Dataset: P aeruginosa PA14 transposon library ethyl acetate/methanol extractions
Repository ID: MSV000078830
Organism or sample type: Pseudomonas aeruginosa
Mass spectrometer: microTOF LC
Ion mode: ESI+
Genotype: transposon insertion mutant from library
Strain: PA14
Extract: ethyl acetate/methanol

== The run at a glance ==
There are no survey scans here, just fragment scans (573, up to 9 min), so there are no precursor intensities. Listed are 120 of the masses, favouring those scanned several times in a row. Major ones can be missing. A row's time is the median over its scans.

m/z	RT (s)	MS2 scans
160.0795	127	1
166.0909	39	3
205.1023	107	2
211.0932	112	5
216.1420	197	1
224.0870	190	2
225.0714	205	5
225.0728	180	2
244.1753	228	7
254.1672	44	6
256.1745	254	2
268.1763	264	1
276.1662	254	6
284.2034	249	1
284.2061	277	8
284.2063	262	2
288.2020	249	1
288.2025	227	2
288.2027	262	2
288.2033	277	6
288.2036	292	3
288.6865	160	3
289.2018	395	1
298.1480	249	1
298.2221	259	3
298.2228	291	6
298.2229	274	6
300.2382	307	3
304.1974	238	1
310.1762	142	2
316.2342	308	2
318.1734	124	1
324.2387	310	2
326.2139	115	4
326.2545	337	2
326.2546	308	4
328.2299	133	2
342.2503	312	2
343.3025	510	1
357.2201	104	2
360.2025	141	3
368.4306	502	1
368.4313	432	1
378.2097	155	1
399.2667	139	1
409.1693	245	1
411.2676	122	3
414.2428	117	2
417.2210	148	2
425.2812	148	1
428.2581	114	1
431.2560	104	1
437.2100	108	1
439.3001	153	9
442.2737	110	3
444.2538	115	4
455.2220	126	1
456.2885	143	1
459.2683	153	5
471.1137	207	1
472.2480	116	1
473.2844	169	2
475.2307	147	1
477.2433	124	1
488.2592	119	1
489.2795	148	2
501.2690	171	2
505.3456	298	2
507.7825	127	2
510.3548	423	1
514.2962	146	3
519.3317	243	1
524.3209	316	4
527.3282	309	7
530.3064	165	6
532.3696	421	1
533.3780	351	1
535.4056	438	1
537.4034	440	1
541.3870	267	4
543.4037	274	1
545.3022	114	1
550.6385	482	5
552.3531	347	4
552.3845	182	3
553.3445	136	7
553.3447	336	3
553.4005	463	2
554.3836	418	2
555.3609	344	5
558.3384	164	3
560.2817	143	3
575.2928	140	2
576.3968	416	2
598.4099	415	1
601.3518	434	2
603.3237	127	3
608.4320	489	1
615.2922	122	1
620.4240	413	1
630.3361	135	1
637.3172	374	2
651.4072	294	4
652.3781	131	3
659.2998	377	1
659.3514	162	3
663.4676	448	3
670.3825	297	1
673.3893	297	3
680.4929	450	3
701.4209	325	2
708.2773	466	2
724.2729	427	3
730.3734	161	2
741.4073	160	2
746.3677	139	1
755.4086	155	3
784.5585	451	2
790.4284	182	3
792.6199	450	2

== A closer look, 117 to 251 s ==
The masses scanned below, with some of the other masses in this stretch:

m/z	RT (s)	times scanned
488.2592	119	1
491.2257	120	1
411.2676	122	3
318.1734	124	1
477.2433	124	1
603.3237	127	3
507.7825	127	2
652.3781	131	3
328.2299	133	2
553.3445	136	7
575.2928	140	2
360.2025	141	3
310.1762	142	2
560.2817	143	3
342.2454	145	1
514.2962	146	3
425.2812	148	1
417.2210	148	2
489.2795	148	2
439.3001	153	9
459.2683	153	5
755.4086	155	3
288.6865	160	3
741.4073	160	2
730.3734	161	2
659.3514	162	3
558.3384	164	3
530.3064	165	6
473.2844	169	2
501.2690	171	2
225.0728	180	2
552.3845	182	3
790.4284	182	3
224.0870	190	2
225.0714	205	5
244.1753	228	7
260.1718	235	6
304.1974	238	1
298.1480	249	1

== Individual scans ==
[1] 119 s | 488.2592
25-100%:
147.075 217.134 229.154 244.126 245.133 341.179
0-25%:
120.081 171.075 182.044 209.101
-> Tentative composition C21H38N5O6S+. This spectrum alone may not be enough to confirm it.
Peak formulas, by exact mass:
- 244.126 C5H18N5O6+
- 229.154 C11H21N2O3+
- 217.134 C13H17N2O+
- 171.075 C7H11N2O3+
- 147.075 C5H11N2O3+
- 120.081 C8H10N+

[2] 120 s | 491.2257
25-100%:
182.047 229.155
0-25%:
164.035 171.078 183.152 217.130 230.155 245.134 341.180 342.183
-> Tentative composition C20H35N4O8S+.
Peak formulas, by exact mass:
- 229.155 C11H21N2O3+
- 217.130 C8H17N4O3+
- 171.078 C7H11N2O3+
- 164.035 C8H6NO3+

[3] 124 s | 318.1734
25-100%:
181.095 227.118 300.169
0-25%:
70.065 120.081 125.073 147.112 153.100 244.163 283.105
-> Tentative composition C18H24NO4+. This scan alone may not settle the call. Some main peaks are unassigned, so the spectrum may be mixed.

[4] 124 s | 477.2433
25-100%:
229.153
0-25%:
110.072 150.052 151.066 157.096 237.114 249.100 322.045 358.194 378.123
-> Likely formula C20H36N4O7S ([M+H]+, ion C20H37N4O7S+). This scan alone may not settle the call.
Peak formulas, by exact mass:
- 358.194 C16H28N3O6+
- 229.153 C11H21N2O3+
- 157.096 C7H13N2O2+
- 150.052 C3H8N3O4+
- 110.072 C5H8N3+

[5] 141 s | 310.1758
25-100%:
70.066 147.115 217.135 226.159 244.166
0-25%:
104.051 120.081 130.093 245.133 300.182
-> Tentative composition C19H21FN3+. This scan alone may not settle the call.

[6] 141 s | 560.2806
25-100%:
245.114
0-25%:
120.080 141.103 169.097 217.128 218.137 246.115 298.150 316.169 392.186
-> [M+H]+ of C27H37N5O8; probably CC(N)C(=O)N1CCCC1C(=O)NC(Cc1ccccc1)C(=O)N1CCCC1C(=O)NC(CCC(=O)O)C(=O)O or a near isomer. Likely class: Polypeptides.
Peak formulas, by exact mass:
- 217.128 C8H17N4O3+
- 169.097 C8H13N2O2+
- 141.103 C7H13N2O+
- 120.080 C8H10N+

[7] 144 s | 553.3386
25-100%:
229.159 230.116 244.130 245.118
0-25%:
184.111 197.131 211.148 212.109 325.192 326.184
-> Likely formula C26H44N6O7 ([M+H]+, ion C26H45N6O7+). This scan alone may not settle the call.
Candidates for C26H44N6O7 [M+H]+, with the chance of each:
- CC(C)CC(N)C(=O)N1CCCC1C(=O)NC(C(=O)N1CCCC1C(=O)NC(CCC(N)=O)C(=O)O)C(C)C (27%)
- CCC(C)C(N)C(=O)N1CCCC1C(=O)NC(C(=O)N1CCCC1C(=O)NC(CCC(N)=O)C(=O)O)C(C)C (in silico) (6%)
- something else (67%)
Peak formulas, by exact mass:
- 326.184 C14H24N5O4+
- 244.130 C10H18N3O4+
- 229.159 C16H21O+
- 212.109 C14H14NO+
- 211.148 C16H19+
- 197.131 C15H17+
- 184.111 C13H14N+

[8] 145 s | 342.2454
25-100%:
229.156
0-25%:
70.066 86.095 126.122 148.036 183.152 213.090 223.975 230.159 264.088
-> Tentative composition C22H32NO2+. This scan alone may not settle the call. Some main peaks are unassigned, so the spectrum may be mixed.

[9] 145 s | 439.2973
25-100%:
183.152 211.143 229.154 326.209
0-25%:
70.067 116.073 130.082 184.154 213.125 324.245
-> Likely formula C22H38N4O5 ([M+H]+, ion C22H39N4O5+). This scan alone may not settle the call.
Candidates for C22H38N4O5 [M+H]+, with the chance of each:
- CCC(C)C(N)C(=O)N1CCCC1C(=O)NC(CC(C)C)C(=O)N1CCCC1C(=O)O (in silico) (5%)
- CC(C)CC(N)C(=O)N1CCCC1C(=O)NC(CC(C)C)C(=O)N1CCCC1C(=O)O (in silico) (4%)
- CCC(C)C(NC(=O)C1CCCN1C(=O)C(N)CC(C)C)C(=O)N1CCCC1C(=O)O (in silico) (3%)
- something else (88%)
Peak formulas, by exact mass:
- 324.245 C21H30N3+
- 229.154 C11H21N2O3+
- 211.143 C11H19N2O2+
- 70.067 C4H8N+

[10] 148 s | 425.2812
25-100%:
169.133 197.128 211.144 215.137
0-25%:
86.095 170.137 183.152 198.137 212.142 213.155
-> Likely formula C21H36N4O5 ([M+H]+, ion C21H37N4O5+). This scan alone may not settle the call.
Candidates for C21H36N4O5 [M+H]+, with the chance of each:
- CC(C)CC(N)C(=O)N1CCCC1C(=O)NC(C(=O)N1CCCC1C(=O)O)C(C)C (in silico) (10%)
- CCC(C)C(N)C(=O)N1CCCC1C(=O)NC(C(=O)N1CCCC1C(=O)O)C(C)C (in silico) (3%)
- something else (87%)
Peak formulas, by exact mass:
- 215.137 C10H19N2O3+
- 212.142 C15H18N+
- 211.144 C11H19N2O2+
- 197.128 C10H17N2O2+
- 169.133 C9H17N2O+
- 86.095 C5H12N+

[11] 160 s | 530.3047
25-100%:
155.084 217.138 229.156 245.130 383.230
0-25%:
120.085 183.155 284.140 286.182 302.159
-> Tentatively CCC(C)C(NC(=O)C1CCCN1C(=O)CNC(=O)C1CCCN1C(=O)C(N)Cc1ccccc1)C(=O)O or a related isomer (C27H39N5O6, [M+H]+). Likely class: Polypeptides. This scan alone may not settle the call.
Candidates for C27H39N5O6 [M+H]+, with the chance of each:
- CCC(C)C(NC(=O)C1CCCN1C(=O)CNC(=O)C1CCCN1C(=O)C(N)Cc1ccccc1)C(=O)O (33%)
- CC(C)CC(NC(=O)C1CCCN1C(=O)CNC(=O)C1CCCN1C(=O)C(N)Cc1ccccc1)C(=O)O (in silico) (7%)
- CCC(C)C(NC(=O)C1CCCN1C(=O)C(Cc1ccccc1)NC(=O)C1CCCN1C(=O)CN)C(=O)O (3%)
- something else (57%)
Peak formulas, by exact mass:
- 286.182 C18H24NO2+
- 229.156 C11H21N2O3+
- 155.084 C12H11+

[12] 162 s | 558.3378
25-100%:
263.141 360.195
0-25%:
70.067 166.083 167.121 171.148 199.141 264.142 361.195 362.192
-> Tentative composition C28H44N7O5+. Another ion of the same compound would help confirm this.
Peak formulas, by exact mass:
- 360.195 C19H26N3O4+

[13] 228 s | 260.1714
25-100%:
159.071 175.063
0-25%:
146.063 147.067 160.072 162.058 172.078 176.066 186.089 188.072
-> Probably not a sample metabolite as such: calcium adduct ion, CaC15H26N+. This scan alone may not settle the call.

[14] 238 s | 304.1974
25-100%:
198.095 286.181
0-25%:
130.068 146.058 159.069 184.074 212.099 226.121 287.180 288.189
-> Probably not a sample metabolite as such: calcium adduct ion, CaC17H30NO+.

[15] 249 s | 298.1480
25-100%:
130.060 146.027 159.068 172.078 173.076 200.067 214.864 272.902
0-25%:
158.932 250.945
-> Tentative composition C18H20NO3+. This scan alone may not settle the call.

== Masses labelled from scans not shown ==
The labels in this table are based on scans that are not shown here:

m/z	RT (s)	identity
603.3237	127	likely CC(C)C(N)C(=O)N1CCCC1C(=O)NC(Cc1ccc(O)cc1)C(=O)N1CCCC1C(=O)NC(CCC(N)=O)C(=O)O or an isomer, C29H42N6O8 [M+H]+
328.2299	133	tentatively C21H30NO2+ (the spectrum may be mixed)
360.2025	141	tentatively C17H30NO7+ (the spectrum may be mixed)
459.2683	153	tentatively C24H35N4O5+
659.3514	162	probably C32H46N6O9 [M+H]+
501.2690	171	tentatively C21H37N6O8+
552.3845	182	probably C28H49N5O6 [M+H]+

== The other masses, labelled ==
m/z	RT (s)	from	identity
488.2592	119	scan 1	tentatively C21H38N5O6S+
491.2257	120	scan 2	tentatively C20H35N4O8S+
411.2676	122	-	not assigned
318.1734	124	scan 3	tentatively C18H24NO4+ (the spectrum may be mixed)
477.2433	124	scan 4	probably C20H36N4O7S [M+H]+
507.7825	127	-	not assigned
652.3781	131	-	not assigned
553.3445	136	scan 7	probably C26H44N6O7 [M+H]+
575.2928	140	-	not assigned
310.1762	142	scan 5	tentatively C19H21FN3+
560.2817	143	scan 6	likely CC(N)C(=O)N1CCCC1C(=O)NC(Cc1ccccc1)C(=O)N1CCCC1C(=O)NC(CCC(=O)O)C(=O)O or an isomer, C27H37N5O8 [M+H]+
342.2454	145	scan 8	tentatively C22H32NO2+ (the spectrum may be mixed)
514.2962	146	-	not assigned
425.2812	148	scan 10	probably C21H36N4O5 [M+H]+
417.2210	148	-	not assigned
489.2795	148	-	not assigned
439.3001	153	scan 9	probably C22H38N4O5 [M+H]+
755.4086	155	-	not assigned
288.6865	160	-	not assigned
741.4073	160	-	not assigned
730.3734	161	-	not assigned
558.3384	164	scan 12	tentatively C28H44N7O5+
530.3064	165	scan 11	tentatively CCC(C)C(NC(=O)C1CCCN1C(=O)CNC(=O)C1CCCN1C(=O)C(N)Cc1ccccc1)C(=O)O or an isomer, C27H39N5O6 [M+H]+
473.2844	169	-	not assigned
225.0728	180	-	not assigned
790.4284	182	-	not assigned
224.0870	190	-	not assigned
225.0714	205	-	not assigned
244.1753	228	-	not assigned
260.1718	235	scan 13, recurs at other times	probably a calcium adduct ion (perhaps background, or a peak's tail)
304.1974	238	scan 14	probably a calcium adduct ion
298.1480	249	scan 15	tentatively C18H20NO3+